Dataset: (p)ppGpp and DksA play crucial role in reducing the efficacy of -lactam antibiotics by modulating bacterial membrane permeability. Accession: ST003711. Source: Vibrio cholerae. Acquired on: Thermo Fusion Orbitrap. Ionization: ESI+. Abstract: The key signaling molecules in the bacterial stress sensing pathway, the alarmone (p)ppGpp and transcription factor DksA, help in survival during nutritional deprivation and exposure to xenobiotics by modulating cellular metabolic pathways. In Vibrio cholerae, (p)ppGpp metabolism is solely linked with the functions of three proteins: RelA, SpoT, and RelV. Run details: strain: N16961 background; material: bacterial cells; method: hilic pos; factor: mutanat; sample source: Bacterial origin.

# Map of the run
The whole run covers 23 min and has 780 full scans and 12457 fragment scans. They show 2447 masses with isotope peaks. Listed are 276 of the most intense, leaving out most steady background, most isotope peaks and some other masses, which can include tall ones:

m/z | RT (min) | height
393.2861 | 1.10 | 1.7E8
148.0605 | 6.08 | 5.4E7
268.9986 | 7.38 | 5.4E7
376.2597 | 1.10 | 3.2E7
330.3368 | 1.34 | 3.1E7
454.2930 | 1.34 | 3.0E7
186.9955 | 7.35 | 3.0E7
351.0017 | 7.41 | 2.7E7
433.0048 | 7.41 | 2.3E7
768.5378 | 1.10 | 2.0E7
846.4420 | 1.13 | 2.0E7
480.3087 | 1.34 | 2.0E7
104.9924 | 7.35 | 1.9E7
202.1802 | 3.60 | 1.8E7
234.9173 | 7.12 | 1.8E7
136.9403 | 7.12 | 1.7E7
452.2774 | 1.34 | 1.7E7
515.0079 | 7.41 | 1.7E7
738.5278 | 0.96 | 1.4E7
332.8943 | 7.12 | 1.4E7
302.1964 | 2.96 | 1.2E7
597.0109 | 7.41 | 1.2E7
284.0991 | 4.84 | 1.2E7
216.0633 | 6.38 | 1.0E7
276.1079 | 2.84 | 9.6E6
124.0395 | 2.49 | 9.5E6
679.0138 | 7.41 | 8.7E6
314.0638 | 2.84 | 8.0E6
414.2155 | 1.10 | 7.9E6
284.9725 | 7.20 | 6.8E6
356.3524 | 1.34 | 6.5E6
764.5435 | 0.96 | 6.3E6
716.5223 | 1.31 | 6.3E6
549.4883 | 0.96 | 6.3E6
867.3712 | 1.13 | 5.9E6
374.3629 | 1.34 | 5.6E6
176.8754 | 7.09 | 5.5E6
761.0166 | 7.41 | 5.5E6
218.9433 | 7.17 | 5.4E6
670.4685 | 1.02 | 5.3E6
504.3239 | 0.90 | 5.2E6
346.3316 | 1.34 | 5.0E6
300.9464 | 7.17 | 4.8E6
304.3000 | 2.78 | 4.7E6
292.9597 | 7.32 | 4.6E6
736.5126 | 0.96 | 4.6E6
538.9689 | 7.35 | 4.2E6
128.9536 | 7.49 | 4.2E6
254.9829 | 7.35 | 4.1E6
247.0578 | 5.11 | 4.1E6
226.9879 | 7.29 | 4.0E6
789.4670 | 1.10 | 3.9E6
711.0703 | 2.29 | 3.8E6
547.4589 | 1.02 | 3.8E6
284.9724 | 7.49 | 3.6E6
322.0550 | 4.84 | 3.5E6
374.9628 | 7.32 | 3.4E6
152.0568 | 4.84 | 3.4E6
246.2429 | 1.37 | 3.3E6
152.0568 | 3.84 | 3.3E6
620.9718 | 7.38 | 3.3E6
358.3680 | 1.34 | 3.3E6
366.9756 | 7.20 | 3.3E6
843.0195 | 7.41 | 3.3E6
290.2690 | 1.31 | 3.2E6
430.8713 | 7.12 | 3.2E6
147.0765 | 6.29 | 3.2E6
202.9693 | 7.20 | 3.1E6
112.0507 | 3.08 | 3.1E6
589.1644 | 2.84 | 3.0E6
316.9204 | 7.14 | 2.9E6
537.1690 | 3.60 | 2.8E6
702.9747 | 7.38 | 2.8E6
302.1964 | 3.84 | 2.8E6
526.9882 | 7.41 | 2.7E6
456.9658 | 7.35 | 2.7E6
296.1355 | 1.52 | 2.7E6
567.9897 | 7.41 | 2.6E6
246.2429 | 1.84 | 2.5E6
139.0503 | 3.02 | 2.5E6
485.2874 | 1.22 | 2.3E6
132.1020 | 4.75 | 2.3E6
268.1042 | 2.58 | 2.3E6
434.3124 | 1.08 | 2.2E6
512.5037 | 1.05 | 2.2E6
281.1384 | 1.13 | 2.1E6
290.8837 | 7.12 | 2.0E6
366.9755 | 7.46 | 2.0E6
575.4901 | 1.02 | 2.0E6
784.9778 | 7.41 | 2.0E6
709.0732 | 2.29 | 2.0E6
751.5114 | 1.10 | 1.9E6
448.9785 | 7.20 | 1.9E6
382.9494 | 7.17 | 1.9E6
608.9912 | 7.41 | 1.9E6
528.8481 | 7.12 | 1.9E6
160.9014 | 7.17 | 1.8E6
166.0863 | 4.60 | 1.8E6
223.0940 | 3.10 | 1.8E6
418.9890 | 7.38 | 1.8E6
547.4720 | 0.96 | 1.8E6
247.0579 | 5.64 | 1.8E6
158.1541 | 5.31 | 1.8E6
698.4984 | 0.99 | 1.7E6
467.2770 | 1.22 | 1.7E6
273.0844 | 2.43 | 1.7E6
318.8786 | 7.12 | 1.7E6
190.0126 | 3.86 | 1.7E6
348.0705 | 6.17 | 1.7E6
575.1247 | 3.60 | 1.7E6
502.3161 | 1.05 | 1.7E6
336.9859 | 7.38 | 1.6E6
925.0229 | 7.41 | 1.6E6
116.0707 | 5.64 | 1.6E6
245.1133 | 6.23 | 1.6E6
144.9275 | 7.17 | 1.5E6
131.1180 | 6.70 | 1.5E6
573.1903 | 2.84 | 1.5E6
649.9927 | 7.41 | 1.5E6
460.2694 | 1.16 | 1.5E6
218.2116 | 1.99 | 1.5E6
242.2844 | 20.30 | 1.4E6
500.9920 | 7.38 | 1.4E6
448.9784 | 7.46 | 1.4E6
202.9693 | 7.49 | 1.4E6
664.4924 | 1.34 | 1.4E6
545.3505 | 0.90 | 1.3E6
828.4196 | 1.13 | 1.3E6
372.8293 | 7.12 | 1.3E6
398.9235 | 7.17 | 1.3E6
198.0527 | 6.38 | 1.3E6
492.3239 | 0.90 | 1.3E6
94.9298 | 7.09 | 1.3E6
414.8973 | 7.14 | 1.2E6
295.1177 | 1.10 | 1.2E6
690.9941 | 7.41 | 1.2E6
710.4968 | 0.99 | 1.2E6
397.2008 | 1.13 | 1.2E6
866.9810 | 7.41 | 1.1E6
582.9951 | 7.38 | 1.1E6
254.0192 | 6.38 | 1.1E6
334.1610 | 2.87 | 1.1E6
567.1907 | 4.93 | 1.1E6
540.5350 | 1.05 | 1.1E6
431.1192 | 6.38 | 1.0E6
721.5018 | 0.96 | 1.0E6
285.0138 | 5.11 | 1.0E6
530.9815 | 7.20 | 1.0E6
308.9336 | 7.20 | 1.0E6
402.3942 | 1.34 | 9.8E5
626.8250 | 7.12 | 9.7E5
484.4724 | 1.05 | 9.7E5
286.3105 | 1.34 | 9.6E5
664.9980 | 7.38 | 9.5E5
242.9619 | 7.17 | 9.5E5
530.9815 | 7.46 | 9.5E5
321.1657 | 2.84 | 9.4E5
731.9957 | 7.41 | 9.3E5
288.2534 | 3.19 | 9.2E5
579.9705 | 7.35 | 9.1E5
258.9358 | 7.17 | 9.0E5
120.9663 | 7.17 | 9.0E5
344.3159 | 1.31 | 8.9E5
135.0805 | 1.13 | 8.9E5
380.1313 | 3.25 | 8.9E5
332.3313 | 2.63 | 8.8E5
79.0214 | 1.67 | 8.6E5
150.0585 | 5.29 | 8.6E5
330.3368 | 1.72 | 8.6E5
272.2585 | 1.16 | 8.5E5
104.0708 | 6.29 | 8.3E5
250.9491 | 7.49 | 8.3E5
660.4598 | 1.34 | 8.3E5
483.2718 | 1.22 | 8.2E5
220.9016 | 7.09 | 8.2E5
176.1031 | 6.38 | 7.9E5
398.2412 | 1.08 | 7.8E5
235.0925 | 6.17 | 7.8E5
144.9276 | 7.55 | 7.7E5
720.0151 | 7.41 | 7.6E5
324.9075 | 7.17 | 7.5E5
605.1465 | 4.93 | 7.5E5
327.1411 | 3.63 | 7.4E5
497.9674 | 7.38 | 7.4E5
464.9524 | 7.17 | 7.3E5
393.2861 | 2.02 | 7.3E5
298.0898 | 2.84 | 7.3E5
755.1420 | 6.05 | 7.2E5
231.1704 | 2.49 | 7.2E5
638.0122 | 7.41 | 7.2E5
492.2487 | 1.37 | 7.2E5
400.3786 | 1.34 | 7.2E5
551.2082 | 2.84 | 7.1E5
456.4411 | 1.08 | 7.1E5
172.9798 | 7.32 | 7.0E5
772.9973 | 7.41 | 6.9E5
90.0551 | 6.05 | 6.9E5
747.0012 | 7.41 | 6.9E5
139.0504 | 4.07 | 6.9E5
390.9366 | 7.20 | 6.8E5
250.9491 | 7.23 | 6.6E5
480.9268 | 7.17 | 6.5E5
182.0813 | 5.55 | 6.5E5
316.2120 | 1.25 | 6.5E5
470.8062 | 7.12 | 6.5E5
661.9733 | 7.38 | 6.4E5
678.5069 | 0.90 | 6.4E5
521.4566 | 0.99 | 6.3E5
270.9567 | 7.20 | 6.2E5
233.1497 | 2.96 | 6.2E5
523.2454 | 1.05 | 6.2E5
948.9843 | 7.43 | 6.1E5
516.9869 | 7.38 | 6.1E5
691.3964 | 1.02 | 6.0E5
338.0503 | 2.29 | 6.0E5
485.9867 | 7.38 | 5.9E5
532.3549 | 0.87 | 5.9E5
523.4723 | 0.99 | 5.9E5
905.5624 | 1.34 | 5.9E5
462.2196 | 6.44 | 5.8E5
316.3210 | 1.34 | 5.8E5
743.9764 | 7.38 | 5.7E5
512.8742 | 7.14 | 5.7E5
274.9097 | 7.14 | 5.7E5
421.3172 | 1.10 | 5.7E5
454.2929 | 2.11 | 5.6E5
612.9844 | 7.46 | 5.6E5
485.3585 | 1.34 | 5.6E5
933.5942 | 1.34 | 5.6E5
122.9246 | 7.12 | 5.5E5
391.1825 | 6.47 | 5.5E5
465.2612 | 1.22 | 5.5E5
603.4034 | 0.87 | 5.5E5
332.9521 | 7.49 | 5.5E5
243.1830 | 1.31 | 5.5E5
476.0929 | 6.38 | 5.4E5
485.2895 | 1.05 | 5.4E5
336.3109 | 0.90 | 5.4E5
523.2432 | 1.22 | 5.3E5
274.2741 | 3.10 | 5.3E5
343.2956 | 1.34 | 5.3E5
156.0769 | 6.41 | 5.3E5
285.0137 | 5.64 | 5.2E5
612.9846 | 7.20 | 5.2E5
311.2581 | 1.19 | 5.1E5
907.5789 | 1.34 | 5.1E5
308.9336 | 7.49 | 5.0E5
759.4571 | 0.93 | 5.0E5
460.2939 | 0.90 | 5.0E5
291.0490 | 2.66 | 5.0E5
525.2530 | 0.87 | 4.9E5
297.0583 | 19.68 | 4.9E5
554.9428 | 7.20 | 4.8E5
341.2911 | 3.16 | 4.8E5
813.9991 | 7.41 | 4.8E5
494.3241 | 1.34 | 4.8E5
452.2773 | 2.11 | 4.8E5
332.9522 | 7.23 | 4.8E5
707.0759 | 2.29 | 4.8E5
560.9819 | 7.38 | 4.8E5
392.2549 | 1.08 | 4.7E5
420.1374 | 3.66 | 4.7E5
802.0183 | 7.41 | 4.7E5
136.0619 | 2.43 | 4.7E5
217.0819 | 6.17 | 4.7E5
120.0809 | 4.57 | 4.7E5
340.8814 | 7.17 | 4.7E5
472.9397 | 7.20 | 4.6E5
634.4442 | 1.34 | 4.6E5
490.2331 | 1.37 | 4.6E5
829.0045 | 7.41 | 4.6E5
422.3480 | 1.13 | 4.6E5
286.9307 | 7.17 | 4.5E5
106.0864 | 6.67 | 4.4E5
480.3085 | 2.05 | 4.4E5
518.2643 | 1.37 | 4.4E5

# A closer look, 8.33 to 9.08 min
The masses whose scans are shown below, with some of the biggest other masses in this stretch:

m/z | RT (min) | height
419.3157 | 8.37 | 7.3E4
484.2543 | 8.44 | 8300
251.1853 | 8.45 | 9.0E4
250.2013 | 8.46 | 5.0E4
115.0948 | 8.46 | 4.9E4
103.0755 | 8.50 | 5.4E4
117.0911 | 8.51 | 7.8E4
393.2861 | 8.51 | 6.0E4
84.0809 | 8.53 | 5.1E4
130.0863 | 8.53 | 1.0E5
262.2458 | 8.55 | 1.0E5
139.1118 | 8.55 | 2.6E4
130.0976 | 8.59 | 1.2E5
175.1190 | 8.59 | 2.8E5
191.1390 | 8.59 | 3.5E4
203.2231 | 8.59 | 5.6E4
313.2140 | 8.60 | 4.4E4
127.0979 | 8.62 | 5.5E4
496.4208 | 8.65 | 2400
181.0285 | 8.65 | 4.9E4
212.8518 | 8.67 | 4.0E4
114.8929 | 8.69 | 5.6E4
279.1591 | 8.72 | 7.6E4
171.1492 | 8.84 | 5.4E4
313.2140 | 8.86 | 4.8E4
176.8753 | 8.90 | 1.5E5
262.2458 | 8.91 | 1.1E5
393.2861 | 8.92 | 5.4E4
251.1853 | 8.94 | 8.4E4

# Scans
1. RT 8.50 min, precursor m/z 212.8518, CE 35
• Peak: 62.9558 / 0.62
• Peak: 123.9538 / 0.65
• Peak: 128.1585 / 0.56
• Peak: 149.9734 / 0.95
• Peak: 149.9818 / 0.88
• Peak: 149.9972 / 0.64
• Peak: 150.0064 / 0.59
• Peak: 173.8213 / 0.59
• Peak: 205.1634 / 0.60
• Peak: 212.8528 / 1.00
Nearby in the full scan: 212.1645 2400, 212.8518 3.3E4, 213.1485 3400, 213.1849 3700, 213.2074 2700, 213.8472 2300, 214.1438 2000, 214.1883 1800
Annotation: Likely inorganic or metal-containing ion. This scan alone may not settle the call. (p = 0.78)

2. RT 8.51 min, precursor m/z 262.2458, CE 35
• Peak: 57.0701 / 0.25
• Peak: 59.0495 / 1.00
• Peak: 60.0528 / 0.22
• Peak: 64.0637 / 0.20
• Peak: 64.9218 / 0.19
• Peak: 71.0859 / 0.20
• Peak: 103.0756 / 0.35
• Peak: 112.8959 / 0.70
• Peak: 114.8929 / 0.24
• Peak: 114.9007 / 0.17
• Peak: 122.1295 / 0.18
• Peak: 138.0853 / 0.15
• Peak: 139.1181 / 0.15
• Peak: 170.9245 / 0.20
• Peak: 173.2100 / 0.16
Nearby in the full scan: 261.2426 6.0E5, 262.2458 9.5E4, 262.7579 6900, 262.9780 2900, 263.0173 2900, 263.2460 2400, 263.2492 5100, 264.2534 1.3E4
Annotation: Composition C15H33O3+; not identified further. What was isolated is the M+1 isotope of that ion.

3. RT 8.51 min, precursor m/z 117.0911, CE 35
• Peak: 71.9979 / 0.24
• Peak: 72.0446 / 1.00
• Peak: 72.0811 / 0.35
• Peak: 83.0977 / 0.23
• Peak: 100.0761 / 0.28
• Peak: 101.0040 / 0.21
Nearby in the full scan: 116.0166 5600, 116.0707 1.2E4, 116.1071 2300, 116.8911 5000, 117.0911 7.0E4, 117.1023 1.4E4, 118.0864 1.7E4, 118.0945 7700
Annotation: Ion formula probably C6H13O2+. May be an in-source fragment. Much of the strong signal is not assigned to this ion.

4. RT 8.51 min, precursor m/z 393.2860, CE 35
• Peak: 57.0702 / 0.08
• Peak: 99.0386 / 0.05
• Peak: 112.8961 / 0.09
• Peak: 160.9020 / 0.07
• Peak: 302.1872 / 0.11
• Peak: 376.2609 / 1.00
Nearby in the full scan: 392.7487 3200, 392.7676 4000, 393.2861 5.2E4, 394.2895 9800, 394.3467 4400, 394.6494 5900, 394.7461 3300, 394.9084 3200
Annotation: [M+NH4]+ of C21H33N3O3; a weak lead is CC(C)(C)C(=O)Nc1cc(NC(=O)C(C)(C)C)cc(NC(=O)C(C)(C)C)c1 or something close to it. (p = 0.51). Class: Benzene and substituted derivatives.
Candidates for C21H33N3O3 [M+NH4]+, with the chance of each:
  43% CC(C)(C)C(=O)Nc1cc(NC(=O)C(C)(C)C)cc(NC(=O)C(C)(C)C)c1
  57% not listed
Fragment ions:
  376.2609 C21H34N3O3+ (loss of NH3)
  57.0702 C4H9+

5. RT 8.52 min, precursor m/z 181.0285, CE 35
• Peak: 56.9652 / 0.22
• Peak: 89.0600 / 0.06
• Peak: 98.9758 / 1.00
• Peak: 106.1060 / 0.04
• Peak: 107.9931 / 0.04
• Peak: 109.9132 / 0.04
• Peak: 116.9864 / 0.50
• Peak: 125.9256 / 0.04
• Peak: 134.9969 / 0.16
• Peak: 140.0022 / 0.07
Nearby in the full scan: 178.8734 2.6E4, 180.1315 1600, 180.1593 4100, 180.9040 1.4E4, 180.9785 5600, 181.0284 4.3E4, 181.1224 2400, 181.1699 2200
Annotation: Likely inorganic or metal-containing ion. (p = 0.80)

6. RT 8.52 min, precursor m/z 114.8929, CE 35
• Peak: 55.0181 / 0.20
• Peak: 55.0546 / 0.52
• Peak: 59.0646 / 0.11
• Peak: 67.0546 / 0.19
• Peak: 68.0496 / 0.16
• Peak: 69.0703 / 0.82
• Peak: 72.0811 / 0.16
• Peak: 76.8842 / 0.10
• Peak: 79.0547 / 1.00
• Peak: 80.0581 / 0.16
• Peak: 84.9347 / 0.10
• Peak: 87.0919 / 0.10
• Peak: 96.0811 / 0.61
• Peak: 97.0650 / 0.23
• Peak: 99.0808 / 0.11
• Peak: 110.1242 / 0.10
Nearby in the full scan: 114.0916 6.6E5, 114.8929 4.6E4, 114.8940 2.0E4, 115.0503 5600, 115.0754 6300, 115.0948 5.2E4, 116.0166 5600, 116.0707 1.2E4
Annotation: No confident match or formula. The spectrum may be mixed.

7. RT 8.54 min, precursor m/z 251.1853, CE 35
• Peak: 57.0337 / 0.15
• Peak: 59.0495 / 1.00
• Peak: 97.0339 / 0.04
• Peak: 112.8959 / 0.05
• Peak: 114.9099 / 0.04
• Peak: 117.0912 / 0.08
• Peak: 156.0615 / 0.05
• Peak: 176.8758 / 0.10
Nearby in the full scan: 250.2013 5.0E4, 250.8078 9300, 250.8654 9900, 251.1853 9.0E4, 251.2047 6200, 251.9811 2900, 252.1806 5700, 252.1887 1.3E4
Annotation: [M+H]+ of C12H26O5; best candidate, uncertain: Tetrapropylene glycol, CC(O)COC(C)COC(C)COC(C)CO. (p = 0.53). Class: Organooxygen compounds.
Candidates for C12H26O5 [M+H]+, with the chance of each:
  53% Tetrapropylene glycol, CC(O)COC(C)COC(C)COC(C)CO
  6% CC(O)COC(C)COCC(C)OCC(C)O
  5% 1-[2-[2-(2-hydroxypropoxy)propoxy]propoxy]propan-2-ol, CC(O)COCC(C)OCC(C)OCC(C)O
  5% CC(O)COCC(C)OC(C)COCC(C)O
  5% 3-[3-[3-(3-hydroxypropoxy)propoxy]propoxy]propan-1-ol, OCCCOCCCOCCCOCCCO
  26% not listed
Fragment ions:
  117.0912 C6H13O2+
  59.0495 C3H7O+
  57.0337 C3H5O+

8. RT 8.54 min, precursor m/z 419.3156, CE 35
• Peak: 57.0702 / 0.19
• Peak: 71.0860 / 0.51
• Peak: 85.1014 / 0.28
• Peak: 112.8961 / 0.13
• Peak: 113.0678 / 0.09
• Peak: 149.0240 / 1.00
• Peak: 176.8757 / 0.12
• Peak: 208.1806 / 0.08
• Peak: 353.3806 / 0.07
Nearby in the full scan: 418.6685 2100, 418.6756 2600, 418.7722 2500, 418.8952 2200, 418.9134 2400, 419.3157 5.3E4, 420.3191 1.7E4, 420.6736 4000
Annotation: Candidate ion formulas, none certain: C26H43O4+, score 0.80. Assuming C26H43O4+: peaks explained: 149.0240 C8H5O3+, 85.1014 C6H13+, 71.0860 C5H11+, 57.0702 C4H9+.

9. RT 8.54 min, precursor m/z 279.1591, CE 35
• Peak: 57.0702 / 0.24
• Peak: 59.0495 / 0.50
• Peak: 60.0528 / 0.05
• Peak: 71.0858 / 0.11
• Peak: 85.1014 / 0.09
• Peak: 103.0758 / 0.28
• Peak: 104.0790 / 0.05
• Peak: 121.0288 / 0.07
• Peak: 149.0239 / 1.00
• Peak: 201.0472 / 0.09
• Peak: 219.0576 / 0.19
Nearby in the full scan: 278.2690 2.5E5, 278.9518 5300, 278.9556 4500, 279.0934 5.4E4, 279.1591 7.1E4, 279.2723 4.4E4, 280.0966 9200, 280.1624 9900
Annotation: Likely formula C16H22O4 ([M+H]+, ion C16H23O4+). (p = 0.80) Class: Benzene and substituted derivatives. The spectrum may be mixed.
Fragment ions:
  149.0239 C8H5O3+
  121.0288 C7H5O2+
  103.0758 C5H11O2+
  85.1014 C6H13+
  71.0858 C5H11+
  59.0495 C3H7O+
  57.0702 C4H9+

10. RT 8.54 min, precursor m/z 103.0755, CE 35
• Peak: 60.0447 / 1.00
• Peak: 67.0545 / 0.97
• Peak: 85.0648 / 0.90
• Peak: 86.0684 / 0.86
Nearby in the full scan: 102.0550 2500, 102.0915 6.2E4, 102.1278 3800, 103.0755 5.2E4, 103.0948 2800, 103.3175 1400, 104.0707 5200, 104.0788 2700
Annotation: Likely formula C5H10O2 ([M+H]+, ion C5H11O2+). (p = 0.76).
Candidates for C5H10O2 [M+H]+, with the chance of each:
  22% Tetrahydrofurfuryl alcohol, OCC1CCCO1
  12% 3-ethylcyclopropane-1,2-diol, CCC1C(O)C1O
  8% (4-methyloxetan-2-yl)methanol, CC1CC(CO)O1
  58% not listed
Fragment ions:
  85.0648 C5H9O+ (loss of H2O)
  67.0545 C5H7+ (loss of 2 H2O)

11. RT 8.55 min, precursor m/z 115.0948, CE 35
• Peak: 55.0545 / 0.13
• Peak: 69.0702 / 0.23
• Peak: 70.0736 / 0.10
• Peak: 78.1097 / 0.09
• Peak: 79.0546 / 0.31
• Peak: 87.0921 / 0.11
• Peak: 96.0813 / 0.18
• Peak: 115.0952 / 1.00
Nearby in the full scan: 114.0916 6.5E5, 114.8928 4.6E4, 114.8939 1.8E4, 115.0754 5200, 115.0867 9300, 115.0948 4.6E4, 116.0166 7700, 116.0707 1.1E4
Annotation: [M+H]+ of C6H11NO; best candidate, uncertain: Caprolactam, OC1=NCCCCC1. What was isolated is the M+1 isotope of that ion. (p = 0.68) The spectrum may be mixed.

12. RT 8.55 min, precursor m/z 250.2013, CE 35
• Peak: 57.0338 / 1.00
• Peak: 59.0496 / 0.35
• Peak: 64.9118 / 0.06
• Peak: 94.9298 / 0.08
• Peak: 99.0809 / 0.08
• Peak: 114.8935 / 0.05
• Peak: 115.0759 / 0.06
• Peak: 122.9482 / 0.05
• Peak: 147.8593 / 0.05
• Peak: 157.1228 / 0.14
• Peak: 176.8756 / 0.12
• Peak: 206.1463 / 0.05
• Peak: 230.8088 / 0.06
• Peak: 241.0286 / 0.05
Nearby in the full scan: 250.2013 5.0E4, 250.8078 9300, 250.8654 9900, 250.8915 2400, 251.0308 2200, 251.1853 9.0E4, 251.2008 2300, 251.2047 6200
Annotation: Ion formula probably C12H28NO4+. (p = 0.67).
Candidates for C12H24O4 [M+NH4]+, with the chance of each:
  31% C=CCOCC(C)OCC(C)OCC(C)O
  5% 2-[2-(2-prop-2-enoxypropoxy)propoxy]propan-1-ol, C=CCOC(C)COC(C)COC(C)CO
  64% not listed
Fragment ions:
  157.1228 C9H17O2+
  115.0759 C6H11O2+
  99.0809 C6H11O+
  59.0496 C3H7O+
  57.0338 C3H5O+

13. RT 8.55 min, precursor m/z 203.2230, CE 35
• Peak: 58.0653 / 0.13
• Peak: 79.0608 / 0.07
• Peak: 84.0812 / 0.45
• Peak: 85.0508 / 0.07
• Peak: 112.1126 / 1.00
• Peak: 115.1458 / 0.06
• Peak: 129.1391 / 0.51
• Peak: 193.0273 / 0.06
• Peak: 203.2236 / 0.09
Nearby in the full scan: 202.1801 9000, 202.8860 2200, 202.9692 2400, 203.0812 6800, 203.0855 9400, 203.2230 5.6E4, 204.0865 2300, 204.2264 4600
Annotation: Best structure, with high confidence: Spermine, NCCCNCCCCNCCCN (C10H26N4, [M+H]+). (p = 0.91). Class: Organonitrogen compounds.
Candidates for C10H26N4 [M+H]+, with the chance of each:
  91% Spermine, NCCCNCCCCNCCCN
  9% not listed
Fragment ions:
  203.2236 precursor
  129.1391 C7H17N2+ (piece *CCCCNCCCN)
  84.0812 C5H10N+
  58.0653 C3H8N+

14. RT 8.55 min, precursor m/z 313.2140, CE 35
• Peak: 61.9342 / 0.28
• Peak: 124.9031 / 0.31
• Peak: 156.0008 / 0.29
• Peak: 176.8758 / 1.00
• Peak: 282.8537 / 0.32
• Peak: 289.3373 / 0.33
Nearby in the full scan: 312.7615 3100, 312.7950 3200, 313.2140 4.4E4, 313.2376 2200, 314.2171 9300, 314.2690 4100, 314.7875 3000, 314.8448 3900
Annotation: Composition C16H34KO3+; not identified further. Another ion of the same compound would help confirm this. Much of the strong signal is not assigned to this ion.

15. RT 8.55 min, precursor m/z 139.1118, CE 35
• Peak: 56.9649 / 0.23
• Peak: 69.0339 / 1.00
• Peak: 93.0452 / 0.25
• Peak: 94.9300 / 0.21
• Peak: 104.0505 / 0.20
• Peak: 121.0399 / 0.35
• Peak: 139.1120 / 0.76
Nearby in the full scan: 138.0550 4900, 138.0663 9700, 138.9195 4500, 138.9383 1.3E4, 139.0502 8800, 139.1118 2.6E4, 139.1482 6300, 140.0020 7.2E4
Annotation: Composition C9H15O+; not identified further. This scan alone may not settle the call. The spectrum may be mixed.

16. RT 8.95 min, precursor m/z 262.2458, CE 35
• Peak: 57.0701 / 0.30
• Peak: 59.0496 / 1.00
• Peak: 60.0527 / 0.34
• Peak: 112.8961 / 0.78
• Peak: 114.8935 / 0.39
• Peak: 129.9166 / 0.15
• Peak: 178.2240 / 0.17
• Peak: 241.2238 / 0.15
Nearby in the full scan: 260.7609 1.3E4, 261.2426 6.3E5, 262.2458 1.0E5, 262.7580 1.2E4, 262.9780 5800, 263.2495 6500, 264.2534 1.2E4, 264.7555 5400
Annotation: Composition C15H33O3+; not identified further. What was isolated is the M+1 isotope of that ion.

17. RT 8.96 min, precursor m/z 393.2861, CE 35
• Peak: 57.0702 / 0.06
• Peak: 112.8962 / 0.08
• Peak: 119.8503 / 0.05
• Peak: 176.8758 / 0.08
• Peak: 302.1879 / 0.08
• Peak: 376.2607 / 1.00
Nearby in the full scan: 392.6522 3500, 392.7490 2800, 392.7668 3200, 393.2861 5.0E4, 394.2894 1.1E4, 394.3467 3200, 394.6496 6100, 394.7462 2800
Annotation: [M+NH4]+ of C21H33N3O3; a weak lead is CC(C)(C)C(=O)Nc1cc(NC(=O)C(C)(C)C)cc(NC(=O)C(C)(C)C)c1 or something close to it. (p = 0.51). Class: Benzene and substituted derivatives.
Candidates for C21H33N3O3 [M+NH4]+, with the chance of each:
  43% CC(C)(C)C(=O)Nc1cc(NC(=O)C(C)(C)C)cc(NC(=O)C(C)(C)C)c1
  57% not listed
Fragment ions:
  376.2607 C21H34N3O3+ (loss of NH3)
  57.0702 C4H9+

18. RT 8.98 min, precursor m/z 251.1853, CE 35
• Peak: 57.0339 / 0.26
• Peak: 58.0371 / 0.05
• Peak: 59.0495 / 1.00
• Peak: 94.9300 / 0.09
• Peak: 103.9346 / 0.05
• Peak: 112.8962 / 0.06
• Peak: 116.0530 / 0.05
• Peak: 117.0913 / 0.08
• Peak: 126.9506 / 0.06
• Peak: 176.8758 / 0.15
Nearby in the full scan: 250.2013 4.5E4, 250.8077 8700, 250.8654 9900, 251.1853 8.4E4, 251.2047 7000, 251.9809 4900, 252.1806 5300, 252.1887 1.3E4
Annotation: Likely formula C12H26O5 ([M+H]+, ion C12H27O5+). (p = 0.93). Class: Organooxygen compounds. This scan alone may not settle the call.
Candidates for C12H26O5 [M+H]+, with the chance of each:
  48% Tetrapropylene glycol, CC(O)COC(C)COC(C)COC(C)CO
  6% CC(O)COCC(C)OC(C)COCC(C)O
  5% 1-[2-[2-(2-hydroxypropoxy)propoxy]propoxy]propan-2-ol, CC(O)COCC(C)OCC(C)OCC(C)O
  3% 3-[3-[3-(3-hydroxypropoxy)propoxy]propoxy]propan-1-ol, OCCCOCCCOCCCOCCCO
  38% not listed
Fragment ions:
  117.0913 C6H13O2+
  59.0495 C3H7O+
  57.0339 C3H5O+

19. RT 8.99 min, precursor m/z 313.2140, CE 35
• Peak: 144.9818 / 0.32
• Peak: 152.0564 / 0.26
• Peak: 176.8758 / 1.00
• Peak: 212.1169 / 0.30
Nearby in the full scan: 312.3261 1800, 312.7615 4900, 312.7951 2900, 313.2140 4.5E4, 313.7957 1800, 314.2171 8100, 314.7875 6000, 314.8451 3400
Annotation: Composition C16H34KO3+; not identified further. Another ion of the same compound would help confirm this. Much of the strong signal is not assigned to this ion.

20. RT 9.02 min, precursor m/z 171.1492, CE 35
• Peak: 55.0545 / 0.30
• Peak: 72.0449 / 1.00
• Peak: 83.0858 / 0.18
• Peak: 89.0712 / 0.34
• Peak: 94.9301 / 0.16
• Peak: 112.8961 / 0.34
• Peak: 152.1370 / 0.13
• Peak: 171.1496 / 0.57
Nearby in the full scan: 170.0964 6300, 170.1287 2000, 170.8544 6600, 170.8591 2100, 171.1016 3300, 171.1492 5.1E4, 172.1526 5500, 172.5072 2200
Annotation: [M+H]+ of C9H18N2O; best candidate, uncertain: 3-Cyclohexyl-1,1-dimethylurea, CN(C)C(=O)NC1CCCCC1. (p = 0.60).
Candidates for C9H18N2O [M+H]+, with the chance of each:
  60% 3-Cyclohexyl-1,1-dimethylurea, CN(C)C(=O)NC1CCCCC1
  5% N,N,4,4,6-pentamethyl-5,6-dihydro-1,3-oxazin-2-amine, CC1CC(C)(C)N=C(N(C)C)O1
  35% not listed
Fragment ions:
  171.1496 precursor
  89.0712 C3H9N2O+ (loss of C6H10)
  83.0858 C6H11+ (loss of C3H8N2O)
  72.0449 C3H6NO+ (loss of C6H13N)
  55.0545 C4H7+

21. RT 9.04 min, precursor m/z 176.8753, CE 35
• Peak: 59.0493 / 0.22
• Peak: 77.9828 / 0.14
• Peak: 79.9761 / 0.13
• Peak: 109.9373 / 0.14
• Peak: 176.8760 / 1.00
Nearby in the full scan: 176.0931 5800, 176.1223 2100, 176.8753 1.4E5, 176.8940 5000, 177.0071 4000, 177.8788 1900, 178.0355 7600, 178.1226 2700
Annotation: Likely inorganic or metal-containing ion. (p = 0.65)

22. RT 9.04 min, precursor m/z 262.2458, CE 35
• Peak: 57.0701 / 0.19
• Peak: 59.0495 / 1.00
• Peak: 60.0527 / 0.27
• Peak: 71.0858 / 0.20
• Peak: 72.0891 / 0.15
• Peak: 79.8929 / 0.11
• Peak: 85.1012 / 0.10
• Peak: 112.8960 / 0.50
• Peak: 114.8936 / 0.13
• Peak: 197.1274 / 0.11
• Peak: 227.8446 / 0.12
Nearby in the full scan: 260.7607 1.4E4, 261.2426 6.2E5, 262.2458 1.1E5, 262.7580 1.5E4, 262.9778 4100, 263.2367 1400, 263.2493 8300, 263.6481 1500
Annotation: Likely formula C15H32O3 ([M+H]+, ion C15H33O3+). (p = 0.90) Class: Organooxygen compounds. What was isolated is the M+1 isotope of that ion.

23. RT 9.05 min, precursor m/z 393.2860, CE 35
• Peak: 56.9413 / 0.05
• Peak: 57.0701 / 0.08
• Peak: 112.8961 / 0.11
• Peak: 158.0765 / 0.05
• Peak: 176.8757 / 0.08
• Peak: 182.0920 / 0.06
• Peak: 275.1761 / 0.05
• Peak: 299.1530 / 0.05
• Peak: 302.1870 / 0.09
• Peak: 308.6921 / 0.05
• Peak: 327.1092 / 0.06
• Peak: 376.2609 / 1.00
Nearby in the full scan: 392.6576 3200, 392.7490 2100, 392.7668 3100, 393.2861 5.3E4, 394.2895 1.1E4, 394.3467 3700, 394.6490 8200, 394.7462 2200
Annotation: [M+NH4]+ of C21H33N3O3; best candidate, uncertain: CC(C)(C)C(=O)Nc1cc(NC(=O)C(C)(C)C)cc(NC(=O)C(C)(C)C)c1. (p = 0.55). Class: Benzene and substituted derivatives. This scan alone may not settle the call.
Candidates for C21H33N3O3 [M+NH4]+, with the chance of each:
  55% CC(C)(C)C(=O)Nc1cc(NC(=O)C(C)(C)C)cc(NC(=O)C(C)(C)C)c1
  45% not listed
Fragment ions:
  376.2609 C21H34N3O3+ (loss of NH3)
  275.1761 C16H23N2O2+
  57.0701 C4H9+

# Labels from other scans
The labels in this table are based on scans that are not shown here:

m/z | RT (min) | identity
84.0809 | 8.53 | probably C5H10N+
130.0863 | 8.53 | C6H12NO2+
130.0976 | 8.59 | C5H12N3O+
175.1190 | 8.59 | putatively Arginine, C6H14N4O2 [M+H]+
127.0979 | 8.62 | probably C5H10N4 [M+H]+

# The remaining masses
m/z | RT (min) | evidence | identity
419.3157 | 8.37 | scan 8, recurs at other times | unlabelled (perhaps background, or a peak's tail)
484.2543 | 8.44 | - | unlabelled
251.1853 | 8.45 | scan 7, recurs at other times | tentatively Tetrapropylene glycol, C12H26O5 [M+H]+, usually a lab contaminant (perhaps background, or a peak's tail)
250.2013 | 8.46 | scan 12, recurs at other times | tentatively C12H28NO4+ (perhaps background, or a peak's tail)
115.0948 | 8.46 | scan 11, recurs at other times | perhaps an isotope peak of C6H12NO+ (perhaps background, or a peak's tail)
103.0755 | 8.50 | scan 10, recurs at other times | probably C5H10O2 [M+H]+ (perhaps background, or a peak's tail)
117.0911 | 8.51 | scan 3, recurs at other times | tentatively C6H13O2+ (the spectrum may be mixed) (perhaps background, or a peak's tail)
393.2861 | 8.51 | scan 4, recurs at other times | tentatively CC(C)(C)C(=O)Nc1cc(NC(=O)C(C)(C)C)cc(NC(=O)C(C)(C)C)c1 or an isomer, C21H33N3O3 [M+NH4]+, usually a lab contaminant (perhaps background, or a peak's tail)
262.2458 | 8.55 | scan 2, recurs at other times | perhaps an isotope peak of C15H33O3+ (perhaps background, or a peak's tail)
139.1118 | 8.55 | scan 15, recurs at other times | probably C9H15O+ (the spectrum may be mixed) (perhaps background, or a peak's tail)
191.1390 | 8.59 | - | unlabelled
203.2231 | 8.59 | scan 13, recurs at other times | Spermine, C10H26N4 [M+H]+ (perhaps background, or a peak's tail)
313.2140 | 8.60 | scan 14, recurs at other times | probably C16H34KO3+ (the spectrum may be mixed) (perhaps background, or a peak's tail)
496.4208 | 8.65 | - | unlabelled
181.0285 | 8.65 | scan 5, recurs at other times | probably an inorganic or metal-containing ion (perhaps background, or a peak's tail)
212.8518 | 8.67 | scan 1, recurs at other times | probably an inorganic or metal-containing ion (perhaps background, or a peak's tail)
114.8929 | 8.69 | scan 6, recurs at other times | unlabelled (perhaps background, or a peak's tail)
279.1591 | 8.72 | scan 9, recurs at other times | probably C16H22O4 [M+H]+ (the spectrum may be mixed) (perhaps background, or a peak's tail)
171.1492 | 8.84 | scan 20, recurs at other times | tentatively 3-Cyclohexyl-1,1-dimethylurea, C9H18N2O [M+H]+ (perhaps background, or a peak's tail)
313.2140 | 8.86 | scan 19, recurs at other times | probably C16H34KO3+ (the spectrum may be mixed) (perhaps background, or a peak's tail)
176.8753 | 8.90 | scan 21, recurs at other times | probably an inorganic or metal-containing ion (perhaps background, or a peak's tail)
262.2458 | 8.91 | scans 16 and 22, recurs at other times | perhaps an isotope peak of C15H33O3+ (perhaps background, or a peak's tail)
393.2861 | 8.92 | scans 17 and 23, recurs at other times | tentatively CC(C)(C)C(=O)Nc1cc(NC(=O)C(C)(C)C)cc(NC(=O)C(C)(C)C)c1 or an isomer, C21H33N3O3 [M+NH4]+, usually a lab contaminant (perhaps background, or a peak's tail)
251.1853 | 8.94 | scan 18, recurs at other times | probably C12H26O5 [M+H]+ (perhaps background, or a peak's tail)